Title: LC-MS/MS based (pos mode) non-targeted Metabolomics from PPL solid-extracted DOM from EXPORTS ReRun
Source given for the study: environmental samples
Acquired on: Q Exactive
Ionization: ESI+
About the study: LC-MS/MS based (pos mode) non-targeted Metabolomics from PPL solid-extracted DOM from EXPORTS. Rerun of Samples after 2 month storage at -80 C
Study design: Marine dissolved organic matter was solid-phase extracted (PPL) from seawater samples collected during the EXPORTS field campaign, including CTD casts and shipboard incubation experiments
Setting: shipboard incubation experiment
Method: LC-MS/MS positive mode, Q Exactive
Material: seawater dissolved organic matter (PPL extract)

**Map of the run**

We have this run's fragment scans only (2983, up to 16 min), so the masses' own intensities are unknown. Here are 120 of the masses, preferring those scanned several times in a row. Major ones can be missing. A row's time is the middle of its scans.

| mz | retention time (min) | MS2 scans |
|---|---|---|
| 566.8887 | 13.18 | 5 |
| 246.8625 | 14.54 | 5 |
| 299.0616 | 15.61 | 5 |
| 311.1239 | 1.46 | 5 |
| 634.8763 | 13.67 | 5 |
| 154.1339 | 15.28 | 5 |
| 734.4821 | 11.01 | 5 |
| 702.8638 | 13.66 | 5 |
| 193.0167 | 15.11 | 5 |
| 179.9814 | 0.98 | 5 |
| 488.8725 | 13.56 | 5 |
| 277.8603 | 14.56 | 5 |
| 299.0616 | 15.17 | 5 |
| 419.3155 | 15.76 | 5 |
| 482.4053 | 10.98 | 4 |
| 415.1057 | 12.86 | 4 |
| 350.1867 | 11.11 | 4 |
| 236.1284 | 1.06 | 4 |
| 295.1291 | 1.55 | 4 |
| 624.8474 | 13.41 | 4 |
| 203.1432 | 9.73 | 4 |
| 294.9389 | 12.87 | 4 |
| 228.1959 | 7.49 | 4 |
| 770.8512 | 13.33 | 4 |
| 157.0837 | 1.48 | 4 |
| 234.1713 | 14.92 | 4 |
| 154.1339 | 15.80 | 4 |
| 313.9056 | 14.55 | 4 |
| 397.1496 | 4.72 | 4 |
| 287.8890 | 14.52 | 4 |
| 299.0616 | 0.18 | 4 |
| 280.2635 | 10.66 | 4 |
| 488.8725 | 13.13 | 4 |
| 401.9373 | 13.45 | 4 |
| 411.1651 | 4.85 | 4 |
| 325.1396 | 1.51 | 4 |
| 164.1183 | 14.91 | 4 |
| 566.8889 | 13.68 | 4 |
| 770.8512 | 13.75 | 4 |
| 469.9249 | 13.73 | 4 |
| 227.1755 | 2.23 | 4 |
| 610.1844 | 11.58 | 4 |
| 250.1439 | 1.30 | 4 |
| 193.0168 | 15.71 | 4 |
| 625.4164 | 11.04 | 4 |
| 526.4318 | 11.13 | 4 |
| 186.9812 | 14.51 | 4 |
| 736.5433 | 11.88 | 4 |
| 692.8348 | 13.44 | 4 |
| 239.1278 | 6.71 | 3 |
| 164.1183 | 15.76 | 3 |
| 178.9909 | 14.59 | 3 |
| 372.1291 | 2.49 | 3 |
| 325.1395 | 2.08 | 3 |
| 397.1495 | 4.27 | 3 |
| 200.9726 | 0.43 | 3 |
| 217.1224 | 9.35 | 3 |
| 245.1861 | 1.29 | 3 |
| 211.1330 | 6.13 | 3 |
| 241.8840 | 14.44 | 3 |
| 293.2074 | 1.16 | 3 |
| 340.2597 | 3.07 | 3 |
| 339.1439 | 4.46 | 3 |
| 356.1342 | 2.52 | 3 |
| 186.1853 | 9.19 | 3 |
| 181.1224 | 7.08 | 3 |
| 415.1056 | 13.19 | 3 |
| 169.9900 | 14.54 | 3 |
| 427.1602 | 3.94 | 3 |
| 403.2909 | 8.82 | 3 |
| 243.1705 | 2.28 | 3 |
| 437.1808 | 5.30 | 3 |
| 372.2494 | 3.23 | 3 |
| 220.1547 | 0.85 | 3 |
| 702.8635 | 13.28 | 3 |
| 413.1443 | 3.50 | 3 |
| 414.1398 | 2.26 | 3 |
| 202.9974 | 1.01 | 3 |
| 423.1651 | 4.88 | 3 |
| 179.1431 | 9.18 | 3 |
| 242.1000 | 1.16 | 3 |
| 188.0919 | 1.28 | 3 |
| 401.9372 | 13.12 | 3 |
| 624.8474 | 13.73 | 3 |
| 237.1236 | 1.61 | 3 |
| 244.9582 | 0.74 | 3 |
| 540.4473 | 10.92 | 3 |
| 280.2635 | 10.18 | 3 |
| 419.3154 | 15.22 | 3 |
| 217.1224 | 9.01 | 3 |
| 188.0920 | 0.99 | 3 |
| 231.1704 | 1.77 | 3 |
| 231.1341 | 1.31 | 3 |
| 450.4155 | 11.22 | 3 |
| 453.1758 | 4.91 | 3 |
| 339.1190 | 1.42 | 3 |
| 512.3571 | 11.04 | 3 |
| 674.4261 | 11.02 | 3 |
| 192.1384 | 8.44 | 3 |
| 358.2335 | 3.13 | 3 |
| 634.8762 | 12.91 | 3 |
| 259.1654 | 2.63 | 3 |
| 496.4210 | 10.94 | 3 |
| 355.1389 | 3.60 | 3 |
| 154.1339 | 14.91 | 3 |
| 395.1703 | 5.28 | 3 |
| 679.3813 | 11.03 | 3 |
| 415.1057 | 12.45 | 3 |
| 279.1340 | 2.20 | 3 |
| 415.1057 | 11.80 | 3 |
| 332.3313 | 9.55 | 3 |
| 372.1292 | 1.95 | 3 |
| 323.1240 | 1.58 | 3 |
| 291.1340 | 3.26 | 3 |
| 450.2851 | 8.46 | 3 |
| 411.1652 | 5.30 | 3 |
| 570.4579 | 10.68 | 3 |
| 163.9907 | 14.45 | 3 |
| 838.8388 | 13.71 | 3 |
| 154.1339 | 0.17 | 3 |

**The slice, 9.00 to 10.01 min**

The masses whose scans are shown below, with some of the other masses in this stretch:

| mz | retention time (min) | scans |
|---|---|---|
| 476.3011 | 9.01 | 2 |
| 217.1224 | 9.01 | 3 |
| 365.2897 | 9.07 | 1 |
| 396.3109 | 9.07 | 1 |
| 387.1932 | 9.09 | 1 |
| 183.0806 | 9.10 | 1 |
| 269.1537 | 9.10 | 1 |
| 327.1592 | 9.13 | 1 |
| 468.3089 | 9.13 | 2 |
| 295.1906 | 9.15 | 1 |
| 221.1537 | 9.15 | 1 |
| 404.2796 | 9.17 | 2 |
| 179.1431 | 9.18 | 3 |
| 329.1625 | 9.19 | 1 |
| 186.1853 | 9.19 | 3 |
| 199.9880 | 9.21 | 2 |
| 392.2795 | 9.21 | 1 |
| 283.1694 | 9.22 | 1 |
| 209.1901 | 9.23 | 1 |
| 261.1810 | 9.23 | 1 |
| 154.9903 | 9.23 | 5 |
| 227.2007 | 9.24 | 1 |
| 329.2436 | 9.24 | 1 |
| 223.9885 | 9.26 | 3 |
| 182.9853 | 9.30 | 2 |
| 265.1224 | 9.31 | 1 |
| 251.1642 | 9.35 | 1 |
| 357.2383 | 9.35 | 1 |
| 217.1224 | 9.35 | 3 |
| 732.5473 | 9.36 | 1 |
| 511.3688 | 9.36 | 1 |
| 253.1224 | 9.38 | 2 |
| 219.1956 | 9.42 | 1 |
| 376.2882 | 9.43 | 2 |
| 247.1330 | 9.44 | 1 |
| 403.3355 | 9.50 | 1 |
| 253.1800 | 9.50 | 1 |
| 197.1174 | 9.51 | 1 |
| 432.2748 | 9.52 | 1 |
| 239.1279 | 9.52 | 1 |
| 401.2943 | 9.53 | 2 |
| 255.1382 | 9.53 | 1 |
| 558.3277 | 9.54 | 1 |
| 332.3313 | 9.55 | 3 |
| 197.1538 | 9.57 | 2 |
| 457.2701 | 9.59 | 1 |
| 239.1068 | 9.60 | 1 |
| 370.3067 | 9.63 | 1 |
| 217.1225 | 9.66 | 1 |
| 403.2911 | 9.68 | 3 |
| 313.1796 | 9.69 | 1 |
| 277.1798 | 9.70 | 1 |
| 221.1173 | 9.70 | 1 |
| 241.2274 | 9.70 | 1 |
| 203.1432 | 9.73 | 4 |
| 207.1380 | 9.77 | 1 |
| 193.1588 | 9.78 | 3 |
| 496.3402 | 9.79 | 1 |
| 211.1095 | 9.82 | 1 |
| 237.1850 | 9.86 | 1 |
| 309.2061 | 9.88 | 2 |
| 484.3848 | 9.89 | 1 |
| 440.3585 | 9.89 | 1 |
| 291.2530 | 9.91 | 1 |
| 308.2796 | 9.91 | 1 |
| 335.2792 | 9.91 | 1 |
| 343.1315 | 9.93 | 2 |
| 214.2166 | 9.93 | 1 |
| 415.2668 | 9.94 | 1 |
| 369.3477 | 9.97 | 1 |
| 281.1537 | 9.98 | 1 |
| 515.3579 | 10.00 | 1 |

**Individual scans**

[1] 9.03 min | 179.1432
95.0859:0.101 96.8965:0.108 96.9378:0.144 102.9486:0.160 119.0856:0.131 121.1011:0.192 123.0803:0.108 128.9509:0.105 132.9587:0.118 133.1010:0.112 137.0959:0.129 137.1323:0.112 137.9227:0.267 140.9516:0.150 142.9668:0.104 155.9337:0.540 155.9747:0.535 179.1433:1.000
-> The ion is C12H19O+. This scan alone may not settle the call.

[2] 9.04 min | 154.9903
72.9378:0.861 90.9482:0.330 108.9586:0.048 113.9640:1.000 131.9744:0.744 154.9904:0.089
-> Reads as inorganic or metal-containing ion. Confidence 0.80.

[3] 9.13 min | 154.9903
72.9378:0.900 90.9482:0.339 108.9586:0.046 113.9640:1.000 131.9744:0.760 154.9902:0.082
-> Reads as inorganic or metal-containing ion. Confidence 0.80.

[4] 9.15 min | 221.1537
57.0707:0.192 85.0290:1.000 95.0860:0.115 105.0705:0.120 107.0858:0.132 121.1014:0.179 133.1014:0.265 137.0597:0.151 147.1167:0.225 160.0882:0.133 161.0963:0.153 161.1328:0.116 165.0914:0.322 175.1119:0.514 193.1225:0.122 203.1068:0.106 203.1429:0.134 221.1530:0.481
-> The ion is C14H21O2+. Confidence 1.00.
Peak assignments:
m/z 221.1530 precursor
m/z 203.1429 C14H19O+ loss of H2O
m/z 193.1225 C12H17O2+ loss of C2H4
m/z 175.1119 C12H15O+ loss of C2H6O
m/z 165.0914 C10H13O2+ loss of C4H8
m/z 161.1328 C12H17+ loss of C2H4O2
m/z 161.0963 C11H13O+ loss of C3H8O
m/z 160.0882 C11H12O+•
m/z 147.1167 C11H15+ loss of C3H6O2
m/z 137.0597 C8H9O2+ loss of C6H12
m/z 133.1014 C10H13+ loss of C4H8O2
m/z 121.1014 C9H13+
m/z 107.0858 C8H11+
m/z 105.0705 C8H9+
m/z 95.0860 C7H11+
m/z 85.0290 C4H5O2+
m/z 57.0707 C4H9+

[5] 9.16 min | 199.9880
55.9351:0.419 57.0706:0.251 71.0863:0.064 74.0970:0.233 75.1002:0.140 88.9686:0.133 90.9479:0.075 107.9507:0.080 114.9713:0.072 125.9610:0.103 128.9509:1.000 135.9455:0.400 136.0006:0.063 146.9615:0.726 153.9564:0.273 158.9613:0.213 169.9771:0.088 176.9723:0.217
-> Reads as inorganic or metal-containing ion. Confidence 0.80.

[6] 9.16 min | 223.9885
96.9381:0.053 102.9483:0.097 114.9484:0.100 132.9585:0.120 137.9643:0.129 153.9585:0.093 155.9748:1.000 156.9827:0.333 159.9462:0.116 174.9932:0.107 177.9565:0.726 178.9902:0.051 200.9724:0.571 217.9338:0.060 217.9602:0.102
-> Reads as inorganic or metal-containing ion. Confidence 0.80.

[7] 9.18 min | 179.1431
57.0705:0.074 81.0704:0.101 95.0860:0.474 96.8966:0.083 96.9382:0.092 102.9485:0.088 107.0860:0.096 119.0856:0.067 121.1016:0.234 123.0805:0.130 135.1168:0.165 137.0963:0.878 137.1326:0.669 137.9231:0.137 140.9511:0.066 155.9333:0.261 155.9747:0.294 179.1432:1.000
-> Ion C12H19O+, likely [M+H]+ of C12H18O; structure open. Confidence 0.74.
Peak assignments:
m/z 179.1432 precursor
m/z 137.1326 C10H17+ loss of C2H2O
m/z 137.0963 C9H13O+ loss of C3H6
m/z 135.1168 C10H15+ loss of C2H4O
m/z 123.0805 C8H11O+ loss of C4H8
m/z 121.1016 C9H13+ loss of C3H6O
m/z 119.0856 C9H11+ loss of C3H8O
m/z 107.0860 C8H11+ loss of C4H8O
m/z 95.0860 C7H11+ loss of C5H8O
m/z 81.0704 C6H9+ loss of C6H10O
m/z 57.0705 C4H9+

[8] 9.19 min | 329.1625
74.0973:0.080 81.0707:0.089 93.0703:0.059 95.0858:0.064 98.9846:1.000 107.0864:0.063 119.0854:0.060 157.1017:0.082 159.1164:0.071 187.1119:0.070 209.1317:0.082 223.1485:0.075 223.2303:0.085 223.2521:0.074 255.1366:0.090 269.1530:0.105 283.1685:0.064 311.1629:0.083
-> The ion is C20H22N2NaO+. This ion alone may not settle the call. Confidence 0.96.
Peak assignments:
m/z 223.1485 C17H19+
m/z 187.1119 C13H15O+
m/z 159.1164 C12H15+
m/z 157.1017 C12H13+
m/z 119.0854 C9H11+
m/z 107.0864 C8H11+
m/z 95.0858 C7H11+
m/z 93.0703 C7H9+
m/z 81.0707 C6H9+
m/z 74.0973 C4H12N+

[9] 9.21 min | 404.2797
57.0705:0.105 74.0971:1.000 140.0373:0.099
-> Ion formula probably C24H38NO4+. This ion alone may not settle the call. Confidence 0.61.
Peak assignments:
m/z 74.0971 C4H12N+
m/z 57.0705 C4H9+

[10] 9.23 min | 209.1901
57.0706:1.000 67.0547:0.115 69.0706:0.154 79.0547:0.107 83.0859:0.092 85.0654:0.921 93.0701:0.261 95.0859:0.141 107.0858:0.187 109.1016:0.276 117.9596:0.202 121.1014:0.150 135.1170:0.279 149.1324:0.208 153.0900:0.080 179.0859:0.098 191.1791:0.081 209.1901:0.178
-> The ion is C14H25O+. Confidence 1.00.
Peak assignments:
m/z 209.1901 precursor
m/z 191.1791 C14H23+ loss of H2O
m/z 149.1324 C11H17+ loss of C3H8O
m/z 135.1170 C10H15+ loss of C4H10O
m/z 121.1014 C9H13+ loss of C5H12O
m/z 109.1016 C8H13+
m/z 107.0858 C8H11+
m/z 95.0859 C7H11+
m/z 93.0701 C7H9+
m/z 85.0654 C5H9O+
m/z 83.0859 C6H11+
m/z 79.0547 C6H7+
m/z 69.0706 C5H9+
m/z 67.0547 C5H7+
m/z 57.0706 C4H9+
Possible structures for C14H24O [M+H]+ (probability):
7,11-dimethyldodeca-6,10-dien-5-one, CCCCC(=O)C=C(C)CCC=C(C)C (21%)
2,6,10-trimethylundeca-5,9-dien-4-one, CC(C)=CCCC(C)=CC(=O)CC(C)C (3%)
not listed (76%)

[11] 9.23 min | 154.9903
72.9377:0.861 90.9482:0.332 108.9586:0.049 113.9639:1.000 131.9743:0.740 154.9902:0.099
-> Reads as inorganic or metal-containing ion. Confidence 0.80.

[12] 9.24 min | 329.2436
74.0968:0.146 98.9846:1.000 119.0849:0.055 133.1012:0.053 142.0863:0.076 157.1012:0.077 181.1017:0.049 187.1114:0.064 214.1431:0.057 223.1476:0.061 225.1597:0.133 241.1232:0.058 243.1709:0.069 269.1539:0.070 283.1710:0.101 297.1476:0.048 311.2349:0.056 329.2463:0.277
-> The ion is C17H33N2O4+. This scan alone may not settle the call. Some main peaks are unassigned, so the spectrum may be mixed.

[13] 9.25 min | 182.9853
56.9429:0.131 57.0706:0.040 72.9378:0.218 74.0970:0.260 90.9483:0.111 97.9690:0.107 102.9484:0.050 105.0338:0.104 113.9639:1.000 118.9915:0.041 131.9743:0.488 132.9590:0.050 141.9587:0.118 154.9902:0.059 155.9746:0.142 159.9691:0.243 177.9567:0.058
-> Reads as inorganic or metal-containing ion. Confidence 0.80.

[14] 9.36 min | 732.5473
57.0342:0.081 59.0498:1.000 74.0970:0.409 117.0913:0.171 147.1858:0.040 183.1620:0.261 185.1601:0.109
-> The ion is C36H78NO13+. Confidence 0.96. Likely class: Organooxygen compounds.
Peak assignments:
m/z 117.0913 C6H13O2+
m/z 59.0498 C3H7O+
m/z 57.0342 C3H5O+

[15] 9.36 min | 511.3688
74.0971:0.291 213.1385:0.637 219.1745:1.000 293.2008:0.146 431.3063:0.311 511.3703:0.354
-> Candidate ion formulas, none certain: C35H47N2O+, score 0.44.

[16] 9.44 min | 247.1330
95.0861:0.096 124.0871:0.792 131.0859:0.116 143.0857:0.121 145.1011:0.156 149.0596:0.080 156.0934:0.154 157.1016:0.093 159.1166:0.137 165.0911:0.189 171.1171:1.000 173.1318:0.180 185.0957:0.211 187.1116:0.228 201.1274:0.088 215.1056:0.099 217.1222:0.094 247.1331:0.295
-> The ion is C15H19O3+. Confidence 0.99.
Peak assignments:
m/z 247.1331 precursor
m/z 217.1222 C14H17O2+ loss of CH2O
m/z 201.1274 C14H17O+ loss of CH2O2
m/z 187.1116 C13H15O+ loss of C2H4O2
m/z 185.0957 C13H13O+ loss of C2H6O2
m/z 171.1171 C13H15+ loss of C2H4O3
m/z 165.0911 C10H13O2+ loss of C5H6O
m/z 159.1166 C12H15+ loss of C3H4O3
m/z 157.1016 C12H13+ loss of C3H6O3
m/z 156.0934 C12H12+•
m/z 149.0596 C9H9O2+ loss of C6H10O
m/z 145.1011 C11H13+
m/z 143.0857 C11H11+
m/z 131.0859 C10H11+
m/z 95.0861 C7H11+

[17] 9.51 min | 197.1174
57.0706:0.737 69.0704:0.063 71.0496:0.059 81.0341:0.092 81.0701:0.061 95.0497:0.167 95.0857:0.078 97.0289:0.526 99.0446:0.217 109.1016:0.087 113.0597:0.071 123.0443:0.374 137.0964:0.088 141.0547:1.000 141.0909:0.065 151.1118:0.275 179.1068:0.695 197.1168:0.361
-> The ion is C11H17O3+. Confidence 1.00.
Peak assignments:
m/z 197.1168 precursor
m/z 179.1068 C11H15O2+ loss of H2O
m/z 151.1118 C10H15O+ loss of CH2O2
m/z 141.0909 C8H13O2+ loss of C3H4O
m/z 141.0547 C7H9O3+ loss of C4H8
m/z 137.0964 C9H13O+ loss of C2H4O2
m/z 123.0443 C7H7O2+ loss of C4H10O
m/z 113.0597 C6H9O2+ loss of C5H8O
m/z 109.1016 C8H13+ loss of C3H4O3
m/z 99.0446 C5H7O2+ loss of C6H10O
m/z 97.0289 C5H5O2+
m/z 95.0857 C7H11+
m/z 95.0497 C6H7O+
m/z 81.0701 C6H9+
m/z 81.0341 C5H5O+
m/z 71.0496 C4H7O+
m/z 69.0704 C5H9+
m/z 57.0706 C4H9+

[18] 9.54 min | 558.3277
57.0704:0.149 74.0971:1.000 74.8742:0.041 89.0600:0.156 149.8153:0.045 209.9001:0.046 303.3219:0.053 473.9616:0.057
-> Candidate ion formulas, none certain: C28H48NO10+, score 0.64. Assuming C28H48NO10+: fragments: 89.0600 C4H9O2+, 57.0704 C4H9+.

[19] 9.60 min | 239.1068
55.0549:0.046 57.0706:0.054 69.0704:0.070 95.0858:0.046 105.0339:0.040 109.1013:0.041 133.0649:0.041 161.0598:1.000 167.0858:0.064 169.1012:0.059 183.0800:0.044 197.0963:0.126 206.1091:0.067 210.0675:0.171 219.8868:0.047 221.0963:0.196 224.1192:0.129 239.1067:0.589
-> The ion is C16H15O2+. Confidence 1.00.
Peak assignments:
m/z 239.1067 precursor
m/z 221.0963 C16H13O+ loss of H2O
m/z 210.0675 C14H10O2+•
m/z 197.0963 C14H13O+ loss of C2H2O
m/z 183.0800 C13H11O+ loss of C3H4O
m/z 169.1012 C13H13+ loss of C3H2O2
m/z 167.0858 C13H11+ loss of C3H4O2
m/z 161.0598 C10H9O2+ loss of C6H6
m/z 133.0649 C9H9O+
m/z 105.0339 C7H5O+
m/z 69.0704 C5H9+
m/z 57.0706 C4H9+
m/z 55.0549 C4H7+

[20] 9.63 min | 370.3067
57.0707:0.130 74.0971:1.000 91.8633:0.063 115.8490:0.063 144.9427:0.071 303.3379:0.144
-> Ion formula probably C20H40N3O3+. Confidence 0.57.
Peak assignments:
m/z 74.0971 C4H12N+
m/z 57.0707 C4H9+

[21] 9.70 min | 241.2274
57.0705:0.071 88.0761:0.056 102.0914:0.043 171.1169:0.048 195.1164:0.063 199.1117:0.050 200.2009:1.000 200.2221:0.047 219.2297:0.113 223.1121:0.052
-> The ion is C14H29N2O+. Confidence 0.95.
Peak assignments:
m/z 200.2009 C12H26NO+ loss of C2H3N
m/z 102.0914 C5H12NO+
m/z 88.0761 C4H10NO+
m/z 57.0705 C4H9+

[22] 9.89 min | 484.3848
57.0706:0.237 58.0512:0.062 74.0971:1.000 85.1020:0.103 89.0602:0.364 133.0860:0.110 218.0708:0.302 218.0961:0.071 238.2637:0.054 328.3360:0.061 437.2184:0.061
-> The ion is C24H54NO8+. Confidence 0.92. Likely class: Organooxygen compounds.
Peak assignments:
m/z 133.0860 C6H13O3+
m/z 89.0602 C4H9O2+
m/z 85.1020 C6H13+
m/z 57.0706 C4H9+

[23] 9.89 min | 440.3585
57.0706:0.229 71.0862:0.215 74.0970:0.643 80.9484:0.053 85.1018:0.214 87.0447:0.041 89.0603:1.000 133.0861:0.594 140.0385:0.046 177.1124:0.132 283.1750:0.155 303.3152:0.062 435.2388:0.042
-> The ion is C22H50NO7+. Confidence 1.00. Likely class: Organooxygen compounds.
Peak assignments:
m/z 283.1750 C12H27O7+
m/z 177.1124 C8H17O4+
m/z 133.0861 C6H13O3+
m/z 89.0603 C4H9O2+
m/z 87.0447 C4H7O2+
m/z 85.1018 C6H13+
m/z 71.0862 C5H11+
m/z 57.0706 C4H9+

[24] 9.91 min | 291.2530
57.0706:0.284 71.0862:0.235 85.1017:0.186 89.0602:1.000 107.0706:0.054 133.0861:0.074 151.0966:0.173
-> Tentatively 2-[2-(2-decoxyethoxy)ethoxy]ethanol, CCCCCCCCCCOCCOCCOCCO or a related isomer (C16H34O4, [M+H]+). Confidence 0.54.
Peak assignments:
m/z 151.0966 C6H15O4+
m/z 107.0706 C4H11O3+
m/z 85.1017 C6H13+
m/z 71.0862 C5H11+
m/z 57.0706 C4H9+

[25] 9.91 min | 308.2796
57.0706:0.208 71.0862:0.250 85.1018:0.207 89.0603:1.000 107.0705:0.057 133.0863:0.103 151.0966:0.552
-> Elutes with scan 24, and the two masses fit one molecule, C16H34O4, as [M+H]+ there and [M+NH4]+ here. That would make the ion C16H38NO4+.
Peak assignments:
m/z 151.0966 C6H15O4+
m/z 107.0705 C4H11O3+
m/z 85.1018 C6H13+
m/z 71.0862 C5H11+
m/z 57.0706 C4H9+
Possible structures for C16H34O4 [M+NH4]+ (probability):
2-[2-(2-decoxyethoxy)ethoxy]ethanol, CCCCCCCCCCOCCOCCOCCO (49%)
2-[2-[2-(8-methylnonoxy)ethoxy]ethoxy]ethanol, CC(C)CCCCCCCOCCOCCOCCO (14%)
2-[2-[2-(3-methylnonoxy)ethoxy]ethoxy]ethanol, CCCCCCC(C)CCOCCOCCOCCO (6%)
2-[2-[2-(7-methylnonoxy)ethoxy]ethoxy]ethanol, CCC(C)CCCCCCOCCOCCOCCO (4%)
not listed (27%)

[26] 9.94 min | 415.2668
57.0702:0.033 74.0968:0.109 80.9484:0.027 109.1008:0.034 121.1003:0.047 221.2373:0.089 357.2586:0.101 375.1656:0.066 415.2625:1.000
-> Fragments with one fitting formula: 74.0968 C4H12N+, 57.0702 C4H9+.

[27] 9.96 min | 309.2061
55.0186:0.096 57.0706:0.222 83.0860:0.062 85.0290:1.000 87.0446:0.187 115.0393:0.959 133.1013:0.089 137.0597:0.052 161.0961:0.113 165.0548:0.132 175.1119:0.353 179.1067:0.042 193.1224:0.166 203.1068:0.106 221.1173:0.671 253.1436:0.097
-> Ion C18H29O4+, likely [M+H]+ of C18H28O4; structure open. Confidence 0.84.
Peak assignments:
m/z 253.1436 C14H21O4+ loss of C4H8
m/z 221.1173 C13H17O3+ loss of C5H12O
m/z 193.1224 C12H17O2+
m/z 179.1067 C11H15O2+
m/z 175.1119 C12H15O+
m/z 165.0548 C9H9O3+
m/z 161.0961 C11H13O+
m/z 137.0597 C8H9O2+
m/z 133.1013 C10H13+
m/z 115.0393 C5H7O3+
m/z 87.0446 C4H7O2+
m/z 85.0290 C4H5O2+
m/z 83.0860 C6H11+
m/z 57.0706 C4H9+
m/z 55.0186 C3H3O+

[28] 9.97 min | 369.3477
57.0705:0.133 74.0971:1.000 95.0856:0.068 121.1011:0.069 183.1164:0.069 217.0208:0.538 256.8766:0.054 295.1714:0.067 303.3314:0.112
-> The ion is C22H45N2O2+. Confidence 0.96.
Peak assignments:
m/z 121.1011 C9H13+
m/z 95.0856 C7H11+
m/z 74.0971 C4H12N+
m/z 57.0705 C4H9+

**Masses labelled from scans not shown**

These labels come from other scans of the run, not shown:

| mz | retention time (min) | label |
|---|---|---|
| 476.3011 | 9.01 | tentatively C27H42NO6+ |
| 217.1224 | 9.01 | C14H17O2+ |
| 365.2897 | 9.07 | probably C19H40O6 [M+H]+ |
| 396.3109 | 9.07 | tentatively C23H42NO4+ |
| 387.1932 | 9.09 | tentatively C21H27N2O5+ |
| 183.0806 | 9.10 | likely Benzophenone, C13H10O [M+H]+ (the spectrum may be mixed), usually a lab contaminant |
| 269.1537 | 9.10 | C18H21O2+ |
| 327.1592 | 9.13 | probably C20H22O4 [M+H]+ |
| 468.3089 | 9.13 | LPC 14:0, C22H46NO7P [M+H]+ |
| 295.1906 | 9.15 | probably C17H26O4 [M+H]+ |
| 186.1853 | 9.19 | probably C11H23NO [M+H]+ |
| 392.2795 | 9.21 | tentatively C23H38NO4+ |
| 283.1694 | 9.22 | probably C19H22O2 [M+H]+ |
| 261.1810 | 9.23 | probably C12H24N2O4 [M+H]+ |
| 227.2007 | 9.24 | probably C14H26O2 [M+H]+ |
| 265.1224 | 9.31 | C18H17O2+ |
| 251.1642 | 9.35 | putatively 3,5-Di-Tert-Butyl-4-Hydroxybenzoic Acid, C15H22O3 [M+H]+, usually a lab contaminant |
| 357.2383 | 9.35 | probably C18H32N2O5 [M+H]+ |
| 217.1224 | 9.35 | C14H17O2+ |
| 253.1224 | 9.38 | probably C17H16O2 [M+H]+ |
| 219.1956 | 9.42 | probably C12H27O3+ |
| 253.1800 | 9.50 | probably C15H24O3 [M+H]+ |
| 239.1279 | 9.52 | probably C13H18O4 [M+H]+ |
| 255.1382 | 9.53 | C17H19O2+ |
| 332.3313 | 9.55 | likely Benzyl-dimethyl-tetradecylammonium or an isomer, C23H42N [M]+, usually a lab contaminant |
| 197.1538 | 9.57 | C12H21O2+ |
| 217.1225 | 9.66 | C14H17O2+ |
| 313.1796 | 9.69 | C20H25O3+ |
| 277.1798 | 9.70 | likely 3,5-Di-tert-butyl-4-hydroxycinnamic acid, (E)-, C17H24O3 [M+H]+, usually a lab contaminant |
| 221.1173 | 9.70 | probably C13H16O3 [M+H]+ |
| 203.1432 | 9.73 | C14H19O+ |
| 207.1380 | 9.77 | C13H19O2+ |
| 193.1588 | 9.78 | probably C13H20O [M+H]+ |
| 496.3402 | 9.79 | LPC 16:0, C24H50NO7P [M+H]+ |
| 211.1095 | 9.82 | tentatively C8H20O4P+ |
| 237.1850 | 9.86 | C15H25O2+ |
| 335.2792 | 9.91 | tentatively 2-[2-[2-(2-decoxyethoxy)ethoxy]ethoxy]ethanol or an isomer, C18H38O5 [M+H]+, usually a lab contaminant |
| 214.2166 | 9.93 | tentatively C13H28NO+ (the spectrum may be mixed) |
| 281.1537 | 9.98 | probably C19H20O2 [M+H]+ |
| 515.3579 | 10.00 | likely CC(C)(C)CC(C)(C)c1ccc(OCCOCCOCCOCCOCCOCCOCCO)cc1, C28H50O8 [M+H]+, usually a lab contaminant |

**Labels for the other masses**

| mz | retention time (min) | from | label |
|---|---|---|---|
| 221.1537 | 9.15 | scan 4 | C14H21O2+ |
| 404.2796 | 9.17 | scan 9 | tentatively C24H38NO4+ |
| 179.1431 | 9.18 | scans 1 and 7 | probably C12H18O [M+H]+ |
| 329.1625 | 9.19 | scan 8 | probably C20H22N2NaO+ |
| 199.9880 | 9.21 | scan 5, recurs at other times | probably an inorganic or metal-containing ion (perhaps background, or a peak's tail) |
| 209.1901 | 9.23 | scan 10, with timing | probably [M+H-H2O]+ of the molecule that gives 227.2007 (C14H26O2) |
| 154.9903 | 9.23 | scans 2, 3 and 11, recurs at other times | probably an inorganic or metal-containing ion (perhaps background, or a peak's tail) |
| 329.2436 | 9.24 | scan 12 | probably C17H33N2O4+ (the spectrum may be mixed) |
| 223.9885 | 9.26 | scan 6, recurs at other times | probably an inorganic or metal-containing ion (perhaps background, or a peak's tail) |
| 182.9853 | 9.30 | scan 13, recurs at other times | probably an inorganic or metal-containing ion (perhaps background, or a peak's tail) |
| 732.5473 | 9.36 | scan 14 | C36H78NO13+ |
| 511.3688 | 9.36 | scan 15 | unlabelled |
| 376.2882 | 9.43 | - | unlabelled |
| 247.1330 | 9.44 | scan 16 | C15H19O3+ |
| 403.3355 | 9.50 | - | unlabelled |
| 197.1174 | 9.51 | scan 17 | C11H17O3+ |
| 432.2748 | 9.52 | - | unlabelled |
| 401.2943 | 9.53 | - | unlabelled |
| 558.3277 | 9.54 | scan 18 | unlabelled |
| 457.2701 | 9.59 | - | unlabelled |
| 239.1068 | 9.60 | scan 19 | C16H15O2+ |
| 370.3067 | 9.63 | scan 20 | tentatively C20H40N3O3+ |
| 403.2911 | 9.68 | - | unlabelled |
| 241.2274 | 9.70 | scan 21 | C14H29N2O+ |
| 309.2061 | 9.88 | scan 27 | probably C18H28O4 [M+H]+ |
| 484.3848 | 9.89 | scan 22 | C24H54NO8+ |
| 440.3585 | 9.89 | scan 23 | C22H50NO7+ |
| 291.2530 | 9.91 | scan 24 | tentatively 2-[2-(2-decoxyethoxy)ethoxy]ethanol or an isomer, C16H34O4 [M+H]+, usually a lab contaminant |
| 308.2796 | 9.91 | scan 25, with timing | probably [M+NH4]+ of the molecule that gives 291.2530 (tentatively 2-[2-(2-decoxyethoxy)ethoxy]ethanol or an isomer), usually a lab contaminant |
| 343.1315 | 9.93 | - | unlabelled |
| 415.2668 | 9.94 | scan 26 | unlabelled |
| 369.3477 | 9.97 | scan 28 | C22H45N2O2+ |

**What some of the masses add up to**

- At 9.24 min, 2 masses probably come from one molecule, C14H26O2: 227.2007 [M+H]+ and 209.1901 [M+H-H2O]+.
- At 9.91 min, 2 masses probably come from one molecule, tentatively 2-[2-(2-decoxyethoxy)ethoxy]ethanol or an isomer (C16H34O4), usually a lab contaminant: 291.2530 [M+H]+ and 308.2796 [M+NH4]+.